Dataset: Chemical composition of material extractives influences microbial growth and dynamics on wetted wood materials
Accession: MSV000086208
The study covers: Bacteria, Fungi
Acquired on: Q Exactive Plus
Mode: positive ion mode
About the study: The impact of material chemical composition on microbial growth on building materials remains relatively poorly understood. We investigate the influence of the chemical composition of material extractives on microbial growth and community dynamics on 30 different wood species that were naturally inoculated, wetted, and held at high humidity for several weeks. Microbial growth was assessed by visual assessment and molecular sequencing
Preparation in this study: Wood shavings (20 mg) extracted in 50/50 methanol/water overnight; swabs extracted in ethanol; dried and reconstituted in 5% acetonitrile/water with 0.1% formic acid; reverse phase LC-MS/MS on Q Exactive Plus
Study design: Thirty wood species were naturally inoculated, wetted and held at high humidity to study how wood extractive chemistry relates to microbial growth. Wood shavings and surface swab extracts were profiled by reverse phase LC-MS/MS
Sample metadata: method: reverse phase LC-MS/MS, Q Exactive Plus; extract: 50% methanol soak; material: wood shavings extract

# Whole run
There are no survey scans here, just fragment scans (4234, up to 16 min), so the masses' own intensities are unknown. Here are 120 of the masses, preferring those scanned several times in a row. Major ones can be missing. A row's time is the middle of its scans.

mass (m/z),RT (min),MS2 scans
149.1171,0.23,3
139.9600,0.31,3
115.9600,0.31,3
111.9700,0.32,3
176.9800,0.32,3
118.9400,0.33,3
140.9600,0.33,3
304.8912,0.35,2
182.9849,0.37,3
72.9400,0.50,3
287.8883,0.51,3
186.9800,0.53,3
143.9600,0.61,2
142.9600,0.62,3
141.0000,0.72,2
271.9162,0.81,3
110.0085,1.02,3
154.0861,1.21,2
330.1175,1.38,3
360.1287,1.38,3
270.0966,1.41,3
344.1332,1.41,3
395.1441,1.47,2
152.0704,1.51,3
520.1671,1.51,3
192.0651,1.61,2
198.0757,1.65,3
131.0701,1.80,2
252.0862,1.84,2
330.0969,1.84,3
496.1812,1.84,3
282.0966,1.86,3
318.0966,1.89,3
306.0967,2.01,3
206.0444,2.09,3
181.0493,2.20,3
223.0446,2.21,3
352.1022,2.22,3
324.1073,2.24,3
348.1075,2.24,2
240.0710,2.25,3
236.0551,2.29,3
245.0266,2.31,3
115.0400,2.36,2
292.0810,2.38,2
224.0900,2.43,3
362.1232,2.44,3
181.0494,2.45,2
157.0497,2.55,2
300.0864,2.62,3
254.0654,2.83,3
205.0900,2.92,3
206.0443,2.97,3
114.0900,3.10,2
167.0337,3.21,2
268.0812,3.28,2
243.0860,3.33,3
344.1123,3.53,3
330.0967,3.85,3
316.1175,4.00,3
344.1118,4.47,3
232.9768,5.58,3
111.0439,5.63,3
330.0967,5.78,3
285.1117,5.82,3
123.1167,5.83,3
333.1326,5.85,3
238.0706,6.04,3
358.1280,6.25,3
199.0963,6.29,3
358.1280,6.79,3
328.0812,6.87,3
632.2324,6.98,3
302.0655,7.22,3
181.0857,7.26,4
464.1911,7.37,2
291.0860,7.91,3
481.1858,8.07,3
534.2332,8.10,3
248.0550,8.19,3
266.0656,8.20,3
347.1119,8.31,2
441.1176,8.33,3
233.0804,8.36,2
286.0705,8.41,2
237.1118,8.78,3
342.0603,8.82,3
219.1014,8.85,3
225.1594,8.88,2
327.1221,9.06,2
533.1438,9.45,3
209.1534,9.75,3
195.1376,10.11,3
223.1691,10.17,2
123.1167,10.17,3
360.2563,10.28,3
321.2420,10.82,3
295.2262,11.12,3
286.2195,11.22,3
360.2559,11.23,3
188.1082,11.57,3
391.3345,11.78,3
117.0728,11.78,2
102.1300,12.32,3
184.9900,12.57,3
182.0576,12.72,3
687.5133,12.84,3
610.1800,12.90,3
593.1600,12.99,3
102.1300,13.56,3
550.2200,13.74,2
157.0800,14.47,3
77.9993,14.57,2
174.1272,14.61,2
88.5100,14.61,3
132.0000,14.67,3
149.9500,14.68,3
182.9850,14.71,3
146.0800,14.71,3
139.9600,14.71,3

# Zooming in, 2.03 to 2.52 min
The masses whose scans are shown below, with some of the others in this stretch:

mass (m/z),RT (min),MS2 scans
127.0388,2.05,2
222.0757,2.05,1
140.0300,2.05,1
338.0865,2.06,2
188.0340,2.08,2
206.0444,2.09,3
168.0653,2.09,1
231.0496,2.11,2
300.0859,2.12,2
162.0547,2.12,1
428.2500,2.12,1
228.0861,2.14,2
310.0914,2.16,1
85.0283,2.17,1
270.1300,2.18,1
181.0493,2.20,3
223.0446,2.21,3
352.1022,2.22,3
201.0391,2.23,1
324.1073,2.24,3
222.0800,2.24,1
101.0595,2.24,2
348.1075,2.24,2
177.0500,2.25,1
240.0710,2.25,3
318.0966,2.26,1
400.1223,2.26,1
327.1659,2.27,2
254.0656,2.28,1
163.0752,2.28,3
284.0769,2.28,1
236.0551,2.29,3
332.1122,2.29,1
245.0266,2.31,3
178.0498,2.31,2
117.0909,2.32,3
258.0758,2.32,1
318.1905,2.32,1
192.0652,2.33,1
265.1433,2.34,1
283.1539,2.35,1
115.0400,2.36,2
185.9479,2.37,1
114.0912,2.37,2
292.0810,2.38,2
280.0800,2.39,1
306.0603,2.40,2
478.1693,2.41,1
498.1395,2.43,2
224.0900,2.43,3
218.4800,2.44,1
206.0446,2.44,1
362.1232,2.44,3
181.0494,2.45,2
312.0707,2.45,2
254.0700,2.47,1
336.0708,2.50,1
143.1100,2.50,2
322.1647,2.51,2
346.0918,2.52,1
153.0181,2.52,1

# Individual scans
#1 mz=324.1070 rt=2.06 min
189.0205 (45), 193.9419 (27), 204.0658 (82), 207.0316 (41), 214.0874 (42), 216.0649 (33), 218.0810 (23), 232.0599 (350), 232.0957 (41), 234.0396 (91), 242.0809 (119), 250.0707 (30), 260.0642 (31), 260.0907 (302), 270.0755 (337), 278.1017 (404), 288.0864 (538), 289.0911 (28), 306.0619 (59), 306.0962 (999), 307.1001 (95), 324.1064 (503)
Likely formula C15H17NO7 ([M+H]+, ion C15H18NO7+). Confidence 0.95.
Annotated peaks: 204.0658: C11H10NO3+ | 232.0599: C12H10NO4+ (loss of C3H8O3) | 232.0957: C13H14NO3+ (loss of C2H4O4) | 234.0396: C11H8NO5+ (loss of C4H10O2) | 242.0809: C14H12NO3+ | 260.0907: C14H14NO4+ (loss of CH2O2 + H2O) | 270.0755: C15H12NO4+ (loss of 3 H2O) | 278.1017: C14H16NO5+ (loss of CH2O2) | 288.0864: C15H14NO5+ (loss of 2 H2O) | 306.0962: C15H16NO6+ (loss of H2O) | 324.1064: C15H18NO7+ (precursor)

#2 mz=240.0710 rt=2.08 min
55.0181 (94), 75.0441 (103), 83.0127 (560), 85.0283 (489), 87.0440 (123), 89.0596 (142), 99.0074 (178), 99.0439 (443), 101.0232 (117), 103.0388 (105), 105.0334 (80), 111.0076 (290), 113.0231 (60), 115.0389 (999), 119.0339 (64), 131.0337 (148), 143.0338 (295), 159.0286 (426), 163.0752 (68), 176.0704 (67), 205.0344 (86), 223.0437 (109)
Likely formula C7H10O8 ([M+NH4]+, ion C7H14NO8+). Confidence 0.99.
Annotated peaks: 55.0181: C3H3O+ | 75.0441: C3H7O2+ | 83.0127: C4H3O2+ | 85.0283: C4H5O2+ | 87.0440: C4H7O2+ | 89.0596: C4H9O2+ | 99.0074: C4H3O3+ | 99.0439: C5H7O2+ | 101.0232: C4H5O3+ | 103.0388: C4H7O3+ | 111.0076: C5H3O3+ | 113.0231: C5H5O3+ | 115.0389: C5H7O3+ | 119.0339: C4H7O4+ | 131.0337: C5H7O4+ | 143.0338: C6H7O4+ | 159.0286: C6H7O5+ | 205.0344: C7H9O7+ (loss of H2O + NH3) | 223.0437: C7H11O8+ (loss of NH3)

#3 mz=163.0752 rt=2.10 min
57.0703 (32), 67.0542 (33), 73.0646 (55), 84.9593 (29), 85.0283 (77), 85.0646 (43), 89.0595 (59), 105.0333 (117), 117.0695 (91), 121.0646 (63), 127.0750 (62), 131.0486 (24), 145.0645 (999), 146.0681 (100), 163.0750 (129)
Composition C10H11O2+; not identified further. Confidence 1.00.
Annotated peaks: 85.0283: C4H5O2+ (loss of C6H6) | 105.0333: C7H5O+ (loss of C3H6O) | 117.0695: C9H9+ (loss of CH2O2) | 121.0646: C8H9O+ (loss of C2H2O) | 145.0645: C10H9O+ (loss of H2O) | 163.0750: C10H11O2+ (precursor)

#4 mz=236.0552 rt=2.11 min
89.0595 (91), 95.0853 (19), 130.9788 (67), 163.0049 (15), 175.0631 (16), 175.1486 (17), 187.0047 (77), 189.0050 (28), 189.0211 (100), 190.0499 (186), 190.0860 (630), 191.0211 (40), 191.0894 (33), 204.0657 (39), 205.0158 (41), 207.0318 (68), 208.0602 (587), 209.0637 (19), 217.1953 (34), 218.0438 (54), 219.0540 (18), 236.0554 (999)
Likely formula C11H9NO5 ([M+H]+, ion C11H10NO5+).

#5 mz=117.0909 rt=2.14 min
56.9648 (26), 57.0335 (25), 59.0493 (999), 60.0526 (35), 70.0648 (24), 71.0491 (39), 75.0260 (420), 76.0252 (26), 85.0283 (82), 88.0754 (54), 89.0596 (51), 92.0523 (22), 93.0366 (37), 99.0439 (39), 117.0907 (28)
Composition C6H13O2+; not identified further. Confidence 0.99.
Annotated peaks: 59.0493: C3H7O+ (loss of C3H6O) | 89.0596: C4H9O2+ (loss of C2H4) | 117.0907: C6H13O2+ (precursor)

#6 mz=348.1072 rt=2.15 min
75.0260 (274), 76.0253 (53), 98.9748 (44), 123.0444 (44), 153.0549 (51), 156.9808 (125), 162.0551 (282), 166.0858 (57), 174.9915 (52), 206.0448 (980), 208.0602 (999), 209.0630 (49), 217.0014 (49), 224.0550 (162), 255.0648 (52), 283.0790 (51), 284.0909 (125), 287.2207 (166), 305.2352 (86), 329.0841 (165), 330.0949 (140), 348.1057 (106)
Likely formula C17H17NO7 ([M+H]+, ion C17H18NO7+). Confidence 0.85.
Annotated peaks: 123.0444: C7H7O2+ | 153.0549: C8H9O3+ | 162.0551: C9H8NO2+ | 166.0858: C9H12NO2+ | 206.0448: C10H8NO4+ | 208.0602: C10H10NO4+ | 224.0550: C10H10NO5+ | 255.0648: C15H11O4+ (loss of C2H7NO3) | 284.0909: C16H14NO4+ (loss of CH2O2 + H2O) | 330.0949: C17H16NO6+ (loss of H2O) | 348.1057: C17H18NO7+ (precursor)

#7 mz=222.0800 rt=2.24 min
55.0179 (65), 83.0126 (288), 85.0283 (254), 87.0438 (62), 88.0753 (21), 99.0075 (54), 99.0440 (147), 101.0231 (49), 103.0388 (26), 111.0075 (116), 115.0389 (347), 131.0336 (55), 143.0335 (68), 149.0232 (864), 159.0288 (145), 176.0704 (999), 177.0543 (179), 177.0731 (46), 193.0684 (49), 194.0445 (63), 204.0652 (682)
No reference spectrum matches. No confident formula. Fragments with one fitting formula: 115.0389 C5H7O3+, 87.0438 C4H7O2+, 85.0283 C4H5O2+, 55.0179 C3H3O+.

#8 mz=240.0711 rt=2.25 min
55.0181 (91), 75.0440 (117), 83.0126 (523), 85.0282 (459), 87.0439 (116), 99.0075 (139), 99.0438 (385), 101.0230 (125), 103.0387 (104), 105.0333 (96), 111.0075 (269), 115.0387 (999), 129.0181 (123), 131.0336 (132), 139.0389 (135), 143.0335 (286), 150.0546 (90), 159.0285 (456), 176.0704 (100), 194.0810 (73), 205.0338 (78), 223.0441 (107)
Likely formula C7H10O8 ([M+NH4]+, ion C7H14NO8+). Confidence 0.99.
Annotated peaks: 55.0181: C3H3O+ | 75.0440: C3H7O2+ | 83.0126: C4H3O2+ | 85.0282: C4H5O2+ | 87.0439: C4H7O2+ | 99.0075: C4H3O3+ | 99.0438: C5H7O2+ | 101.0230: C4H5O3+ | 103.0387: C4H7O3+ | 111.0075: C5H3O3+ | 115.0387: C5H7O3+ | 129.0181: C5H5O4+ | 131.0336: C5H7O4+ | 143.0335: C6H7O4+ | 159.0285: C6H7O5+ | 205.0338: C7H9O7+ (loss of H2O + NH3) | 223.0441: C7H11O8+ (loss of NH3)

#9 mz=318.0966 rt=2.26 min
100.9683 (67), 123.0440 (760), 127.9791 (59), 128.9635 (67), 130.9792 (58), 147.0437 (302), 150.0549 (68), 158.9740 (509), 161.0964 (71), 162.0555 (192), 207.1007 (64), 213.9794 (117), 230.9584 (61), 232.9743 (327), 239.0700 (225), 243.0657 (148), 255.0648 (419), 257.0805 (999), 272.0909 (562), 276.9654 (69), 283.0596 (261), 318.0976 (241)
Likely formula C16H15NO6 ([M+H]+, ion C16H16NO6+). Confidence 0.94.
Possible structures for C16H15NO6 [M+H]+ (probability): O=C(O)C1Cc2cc(O)c(O)cc2C(c2ccc(O)c(O)c2)N1: 0.26 | none of these: 0.74
Annotated peaks: 123.0440: C7H7O2+ | 147.0437: C9H7O2+ | 150.0549: C8H8NO2+ | 161.0964: C11H13O+ | 162.0555: C9H8NO2+ | 239.0700: C15H11O3+ (loss of CH5NO3) | 243.0657: C14H11O4+ (loss of C2H5NO2) | 255.0648: C15H11O4+ (loss of CH5NO2) | 257.0805: C15H13O4+ (loss of CH3NO2) | 272.0909: C15H14NO4+ (loss of CH2O2) | 283.0596: C16H11O5+ (loss of H2O + NH3) | 318.0976: C16H16NO6+ (precursor)

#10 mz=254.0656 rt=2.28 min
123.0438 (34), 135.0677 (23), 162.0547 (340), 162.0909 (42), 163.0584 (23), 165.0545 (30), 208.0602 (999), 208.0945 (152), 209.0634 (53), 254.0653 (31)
Level 3: related to the [M+H]+ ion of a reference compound, O=C(O)CNC(Cc1ccc(O)cc1)C(=O)O, with +O -H2 (+13.9793 Da). Likely C11H11NO6, observed as [M+H]+. Reads as CH2 oxidized to a carbonyl. The formula is firmer than the structure.
Annotated peaks: 123.0438: C7H7O2+ | 162.0547: C9H8NO2+ (loss of C2H4O4) | 165.0545: C9H9O3+ (loss of C2H3NO3) | 208.0602: C10H10NO4+ (loss of CH2O2) | 254.0653: C11H12NO6+ (precursor)

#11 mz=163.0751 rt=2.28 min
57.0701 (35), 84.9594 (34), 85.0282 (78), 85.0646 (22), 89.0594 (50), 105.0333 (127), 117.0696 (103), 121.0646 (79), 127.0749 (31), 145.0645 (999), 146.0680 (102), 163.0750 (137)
Likely formula C10H10O2 ([M+H]+, ion C10H11O2+). Confidence 0.90.
Possible structures for C10H10O2 [M+H]+ (probability): Benzoylacetone, CC(=O)CC(=O)c1ccccc1: 0.35 | 3-methoxy-2,3-dihydroinden-1-one, COC1CC(=O)c2ccccc21: 0.04 | none of these: 0.61
Annotated peaks: 85.0282: C4H5O2+ (loss of C6H6) | 105.0333: C7H5O+ (loss of C3H6O) | 117.0696: C9H9+ (loss of CH2O2) | 121.0646: C8H9O+ (loss of C2H2O) | 145.0645: C10H9O+ (loss of H2O) | 163.0750: C10H11O2+ (precursor)

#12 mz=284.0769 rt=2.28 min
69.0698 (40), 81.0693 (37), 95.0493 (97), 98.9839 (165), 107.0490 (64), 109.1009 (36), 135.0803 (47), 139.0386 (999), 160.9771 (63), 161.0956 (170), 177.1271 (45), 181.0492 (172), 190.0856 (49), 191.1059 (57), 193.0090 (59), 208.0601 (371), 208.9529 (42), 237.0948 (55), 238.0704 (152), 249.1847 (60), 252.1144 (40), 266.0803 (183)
Tentative composition C12H14NO7+. Confidence 0.64.
Annotated peaks: 95.0493: C6H7O+ | 107.0490: C7H7O+ | 135.0803: C9H11O+ | 139.0386: C7H7O3+ | 181.0492: C9H9O4+ | 208.0601: C10H10NO4+ (loss of C2H4O3) | 238.0704: C11H12NO5+ (loss of CH2O2)

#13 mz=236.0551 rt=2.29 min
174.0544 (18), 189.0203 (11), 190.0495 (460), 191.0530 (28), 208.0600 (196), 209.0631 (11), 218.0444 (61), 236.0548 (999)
Likely formula C11H9NO5 ([M+H]+, ion C11H10NO5+). Confidence 0.98.
Annotated peaks: 190.0495: C10H8NO3+ (loss of CH2O2) | 208.0600: C10H10NO4+ (loss of CO) | 218.0444: C11H8NO4+ (loss of H2O) | 236.0548: C11H10NO5+ (precursor)

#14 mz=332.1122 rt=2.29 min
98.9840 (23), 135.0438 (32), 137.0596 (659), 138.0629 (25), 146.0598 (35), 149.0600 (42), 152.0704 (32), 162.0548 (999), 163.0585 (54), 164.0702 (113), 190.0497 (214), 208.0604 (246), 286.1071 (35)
Likely formula C17H17NO6 ([M+H]+, ion C17H18NO6+). Confidence 0.99.
Annotated peaks: 137.0596: C8H9O2+ | 149.0600: C9H9O2+ | 162.0548: C9H8NO2+ | 164.0702: C9H10NO2+ | 190.0497: C10H8NO3+ | 208.0604: C10H10NO4+

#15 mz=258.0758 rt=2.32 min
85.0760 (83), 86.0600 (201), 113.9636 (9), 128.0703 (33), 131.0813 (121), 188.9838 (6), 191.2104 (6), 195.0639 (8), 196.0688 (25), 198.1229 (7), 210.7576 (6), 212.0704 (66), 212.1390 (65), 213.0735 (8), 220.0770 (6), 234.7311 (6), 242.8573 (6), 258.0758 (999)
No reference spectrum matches. No confident formula. Losses from the precursor: CH2O2 to 212.0704. Fragments with one fitting formula: 131.0813 C5H11N2O2+, 86.0600 C4H8NO+, 85.0760 C4H9N2+.

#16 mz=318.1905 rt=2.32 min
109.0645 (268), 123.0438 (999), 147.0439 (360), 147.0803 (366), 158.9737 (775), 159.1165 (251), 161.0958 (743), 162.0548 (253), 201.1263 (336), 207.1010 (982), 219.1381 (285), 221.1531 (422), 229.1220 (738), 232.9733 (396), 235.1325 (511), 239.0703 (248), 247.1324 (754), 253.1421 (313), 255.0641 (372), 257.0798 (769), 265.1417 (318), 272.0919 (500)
Tentative composition C15H28NO6+. Confidence 0.87.
Annotated peaks: 109.0645: C7H9O+ | 123.0438: C7H7O2+ | 147.0439: C9H7O2+ | 147.0803: C10H11O+ | 159.1165: C12H15+ | 161.0958: C11H13O+ | 162.0548: C9H8NO2+ | 201.1263: C14H17O+ | 207.1010: C12H15O3+ | 219.1381: C14H19O2+ | 221.1531: C14H21O2+ | 229.1220: C15H17O2+ | 235.1325: C14H19O3+ | 247.1324: C15H19O3+ | 253.1421: C14H21O4+ | 265.1417: C15H21O4+ (loss of 2 H2O + NH3)

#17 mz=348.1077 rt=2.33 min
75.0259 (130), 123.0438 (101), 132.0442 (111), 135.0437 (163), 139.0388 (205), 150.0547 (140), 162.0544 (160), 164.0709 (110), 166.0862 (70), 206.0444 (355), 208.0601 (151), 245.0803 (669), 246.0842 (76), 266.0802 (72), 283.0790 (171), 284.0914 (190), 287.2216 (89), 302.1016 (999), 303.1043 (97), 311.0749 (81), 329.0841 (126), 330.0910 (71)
Likely formula C17H17NO7 ([M+H]+, ion C17H18NO7+). Confidence 0.98. Likely class: Carboxylic acids and derivatives.
Annotated peaks: 123.0438: C7H7O2+ | 132.0442: C8H6NO+ | 135.0437: C8H7O2+ | 139.0388: C7H7O3+ | 150.0547: C8H8NO2+ | 162.0544: C9H8NO2+ | 164.0709: C9H10NO2+ | 166.0862: C9H12NO2+ | 206.0444: C10H8NO4+ | 208.0601: C10H10NO4+ | 245.0803: C14H13O4+ | 266.0802: C16H12NO3+ | 284.0914: C16H14NO4+ (loss of CH2O2 + H2O) | 302.1016: C16H16NO5+ (loss of CH2O2)

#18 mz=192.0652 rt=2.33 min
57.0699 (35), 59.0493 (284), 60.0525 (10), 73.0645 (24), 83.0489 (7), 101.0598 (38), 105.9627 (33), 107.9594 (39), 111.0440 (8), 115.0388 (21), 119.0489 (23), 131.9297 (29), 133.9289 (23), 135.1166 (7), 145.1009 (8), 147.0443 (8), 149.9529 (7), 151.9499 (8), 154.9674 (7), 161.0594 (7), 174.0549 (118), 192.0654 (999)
Tentative composition C10H10NO3+.

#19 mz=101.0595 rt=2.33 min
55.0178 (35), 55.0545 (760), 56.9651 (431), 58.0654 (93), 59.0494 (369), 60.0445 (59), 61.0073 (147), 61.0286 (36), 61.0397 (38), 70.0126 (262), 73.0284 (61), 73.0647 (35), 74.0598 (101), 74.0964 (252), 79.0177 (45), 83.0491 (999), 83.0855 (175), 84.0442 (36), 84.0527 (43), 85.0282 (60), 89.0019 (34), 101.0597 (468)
Composition C5H9O2+; not identified further. Possibly formed in the source. Confidence 1.00.
Annotated peaks: 55.0545: C4H7+ (loss of CH2O2) | 59.0494: C3H7O+ (loss of C2H2O) | 73.0284: C3H5O2+ (loss of C2H4) | 83.0491: C5H7O+ (loss of H2O) | 85.0282: C4H5O2+ (loss of CH4) | 101.0597: C5H9O2+ (precursor)

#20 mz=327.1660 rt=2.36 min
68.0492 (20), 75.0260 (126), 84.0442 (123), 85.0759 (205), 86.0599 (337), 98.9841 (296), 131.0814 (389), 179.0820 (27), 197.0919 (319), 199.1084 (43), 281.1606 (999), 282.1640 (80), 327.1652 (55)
Likely formula C14H22N4O5 ([M+H]+, ion C14H23N4O5+). Confidence 0.75.
Annotated peaks: 84.0442: C4H6NO+ | 85.0759: C4H9N2+ | 86.0599: C4H8NO+ | 131.0814: C5H11N2O2+ | 197.0919: C9H13N2O3+ | 199.1084: C9H15N2O3+ | 281.1606: C13H21N4O3+ (loss of CH2O2) | 327.1652: C14H23N4O5+ (precursor)

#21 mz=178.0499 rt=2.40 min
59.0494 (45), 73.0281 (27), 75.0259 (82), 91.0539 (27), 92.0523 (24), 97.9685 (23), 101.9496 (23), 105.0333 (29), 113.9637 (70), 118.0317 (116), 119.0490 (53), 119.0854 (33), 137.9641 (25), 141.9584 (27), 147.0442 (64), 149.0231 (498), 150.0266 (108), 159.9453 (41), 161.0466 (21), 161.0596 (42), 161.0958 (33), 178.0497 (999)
Composition C9H8NO3+; not identified further. Possibly formed in the source. Confidence 0.94.
Annotated peaks: 73.0281: C3H5O2+ | 91.0539: C7H7+ (loss of C2HNO3) | 105.0333: C7H5O+ (loss of C2H3NO2) | 119.0490: C8H7O+ (loss of CHNO2) | 149.0231: C8H5O3+ (loss of CH3N) | 178.0497: C9H8NO3+ (precursor)

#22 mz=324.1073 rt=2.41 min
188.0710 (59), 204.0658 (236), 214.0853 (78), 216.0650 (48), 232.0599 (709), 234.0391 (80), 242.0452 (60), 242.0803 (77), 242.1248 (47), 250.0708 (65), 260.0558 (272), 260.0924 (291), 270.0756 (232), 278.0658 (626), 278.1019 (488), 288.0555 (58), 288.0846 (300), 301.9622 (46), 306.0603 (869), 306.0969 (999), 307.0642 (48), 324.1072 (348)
Likely formula C15H17NO7 ([M+H]+, ion C15H18NO7+). Confidence 0.96.
Annotated peaks: 188.0710: C11H10NO2+ | 204.0658: C11H10NO3+ | 214.0853: C13H12NO2+ | 216.0650: C12H10NO3+ | 232.0599: C12H10NO4+ (loss of C3H8O3) | 234.0391: C11H8NO5+ (loss of C4H10O2) | 242.0452: C13H8NO4+ | 242.0803: C14H12NO3+ | 250.0708: C12H12NO5+ (loss of C3H6O2) | 260.0558: C13H10NO5+ | 260.0924: C14H14NO4+ (loss of CH2O2 + H2O) | 270.0756: C15H12NO4+ (loss of 3 H2O) | 278.0658: C13H12NO6+ (loss of C2H6O) | 278.1019: C14H16NO5+ (loss of CH2O2) | 288.0846: C15H14NO5+ (loss of 2 H2O) | 306.0969: C15H16NO6+ (loss of H2O) | 324.1072: C15H18NO7+ (precursor)

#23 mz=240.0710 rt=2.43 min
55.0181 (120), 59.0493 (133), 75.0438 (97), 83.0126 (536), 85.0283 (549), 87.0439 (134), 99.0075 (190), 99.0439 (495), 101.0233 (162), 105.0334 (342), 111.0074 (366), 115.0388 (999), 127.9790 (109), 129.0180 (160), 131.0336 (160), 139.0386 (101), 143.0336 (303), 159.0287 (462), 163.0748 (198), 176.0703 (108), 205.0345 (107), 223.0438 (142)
Likely formula C7H10O8 ([M+NH4]+, ion C7H14NO8+). Confidence 0.99.
Annotated peaks: 55.0181: C3H3O+ | 59.0493: C3H7O+ | 75.0438: C3H7O2+ | 83.0126: C4H3O2+ | 85.0283: C4H5O2+ | 87.0439: C4H7O2+ | 99.0075: C4H3O3+ | 99.0439: C5H7O2+ | 101.0233: C4H5O3+ | 111.0074: C5H3O3+ | 115.0388: C5H7O3+ | 129.0180: C5H5O4+ | 131.0336: C5H7O4+ | 143.0336: C6H7O4+ | 159.0287: C6H7O5+ | 205.0345: C7H9O7+ (loss of H2O + NH3) | 223.0438: C7H11O8+ (loss of NH3)

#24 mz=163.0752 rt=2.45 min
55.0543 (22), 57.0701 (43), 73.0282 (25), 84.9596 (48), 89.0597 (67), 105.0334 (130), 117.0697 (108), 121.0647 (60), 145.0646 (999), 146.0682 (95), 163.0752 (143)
Composition C10H11O2+; not identified further. Confidence 1.00.
Annotated peaks: 105.0334: C7H5O+ (loss of C3H6O) | 117.0697: C9H9+ (loss of CH2O2) | 121.0647: C8H9O+ (loss of C2H2O) | 145.0646: C10H9O+ (loss of H2O) | 163.0752: C10H11O2+ (precursor)

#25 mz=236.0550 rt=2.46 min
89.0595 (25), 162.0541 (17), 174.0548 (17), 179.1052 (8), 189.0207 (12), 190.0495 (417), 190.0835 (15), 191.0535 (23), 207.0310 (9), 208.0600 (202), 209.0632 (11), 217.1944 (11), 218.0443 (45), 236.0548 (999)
Likely formula C11H9NO5 ([M+H]+, ion C11H10NO5+). Confidence 0.99.
Annotated peaks: 162.0541: C9H8NO2+ (loss of C2H2O3) | 174.0548: C10H8NO2+ (loss of CH2O3) | 190.0495: C10H8NO3+ (loss of CH2O2) | 208.0600: C10H10NO4+ (loss of CO) | 218.0443: C11H8NO4+ (loss of H2O) | 236.0548: C11H10NO5+ (precursor)

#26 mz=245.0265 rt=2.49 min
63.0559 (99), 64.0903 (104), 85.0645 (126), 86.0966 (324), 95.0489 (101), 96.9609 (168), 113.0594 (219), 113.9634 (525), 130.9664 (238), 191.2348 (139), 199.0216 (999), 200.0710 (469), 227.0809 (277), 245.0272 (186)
This mass peaks at the same time as that of scan 2, and together they fit one molecule, C7H10O8, as [M+NH4]+ there and [M+Na]+ here. From this scan alone: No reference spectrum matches. No confident formula. Losses from the precursor: CH2O2 to 199.0216.

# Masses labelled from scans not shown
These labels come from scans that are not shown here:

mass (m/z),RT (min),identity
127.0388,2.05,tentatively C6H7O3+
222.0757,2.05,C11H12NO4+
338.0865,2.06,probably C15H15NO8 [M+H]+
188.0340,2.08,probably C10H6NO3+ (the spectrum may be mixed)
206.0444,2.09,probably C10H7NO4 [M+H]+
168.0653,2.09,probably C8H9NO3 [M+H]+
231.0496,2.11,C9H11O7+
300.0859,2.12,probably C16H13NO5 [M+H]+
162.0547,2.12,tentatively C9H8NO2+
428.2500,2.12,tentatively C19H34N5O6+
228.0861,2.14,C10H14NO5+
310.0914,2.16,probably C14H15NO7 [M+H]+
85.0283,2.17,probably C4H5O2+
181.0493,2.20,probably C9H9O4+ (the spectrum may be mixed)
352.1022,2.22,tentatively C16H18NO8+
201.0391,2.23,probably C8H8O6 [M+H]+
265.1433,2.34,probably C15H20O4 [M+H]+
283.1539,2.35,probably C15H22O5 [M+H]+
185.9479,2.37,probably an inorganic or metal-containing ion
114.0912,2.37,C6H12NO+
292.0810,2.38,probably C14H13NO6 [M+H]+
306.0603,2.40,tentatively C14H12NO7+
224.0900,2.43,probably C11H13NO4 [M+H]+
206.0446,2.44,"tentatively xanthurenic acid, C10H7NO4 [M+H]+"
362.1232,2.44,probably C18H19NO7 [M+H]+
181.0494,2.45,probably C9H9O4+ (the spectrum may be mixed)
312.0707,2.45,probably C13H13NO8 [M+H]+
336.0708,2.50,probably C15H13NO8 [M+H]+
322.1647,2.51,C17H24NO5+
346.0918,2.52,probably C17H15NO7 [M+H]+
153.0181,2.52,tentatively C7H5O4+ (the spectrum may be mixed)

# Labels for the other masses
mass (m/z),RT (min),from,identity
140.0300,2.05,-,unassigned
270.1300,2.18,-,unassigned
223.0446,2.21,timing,probably [M+H]+ of the molecule that gives 240.0710 (C7H10O8)
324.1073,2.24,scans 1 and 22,probably C15H17NO7 [M+H]+
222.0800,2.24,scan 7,unassigned
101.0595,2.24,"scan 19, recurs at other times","C5H9O2+ (perhaps background, or a peak's tail)"
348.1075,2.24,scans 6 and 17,probably C17H17NO7 [M+H]+
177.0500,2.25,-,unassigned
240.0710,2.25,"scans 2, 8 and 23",probably C7H10O8 [M+NH4]+
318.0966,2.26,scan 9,probably C16H15NO6 [M+H]+
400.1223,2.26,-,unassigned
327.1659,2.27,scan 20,probably C14H22N4O5 [M+H]+
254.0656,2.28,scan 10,probably C11H11NO6 [M+H]+
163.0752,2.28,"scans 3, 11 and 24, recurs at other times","probably C10H10O2 [M+H]+ (perhaps background, or a peak's tail)"
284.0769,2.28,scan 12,tentatively C12H14NO7+
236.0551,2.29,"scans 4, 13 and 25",probably C11H9NO5 [M+H]+
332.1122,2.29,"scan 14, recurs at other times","probably C17H17NO6 [M+H]+ (perhaps background, or a peak's tail)"
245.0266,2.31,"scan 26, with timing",probably [M+Na]+ of the molecule that gives 240.0710 (C7H10O8)
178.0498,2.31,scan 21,probably C9H8NO3+
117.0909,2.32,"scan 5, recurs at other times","C6H13O2+ (perhaps background, or a peak's tail)"
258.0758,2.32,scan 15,unassigned
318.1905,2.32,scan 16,tentatively C15H28NO6+
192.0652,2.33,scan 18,tentatively C10H10NO3+
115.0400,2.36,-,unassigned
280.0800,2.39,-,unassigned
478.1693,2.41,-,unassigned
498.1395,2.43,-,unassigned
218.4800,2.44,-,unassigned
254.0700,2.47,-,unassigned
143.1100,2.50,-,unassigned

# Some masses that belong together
- At 2.25 min, 3 masses probably come from one molecule, C7H10O8: 240.0710 [M+NH4]+, 223.0446 [M+H]+ and 245.0266 [M+Na]+.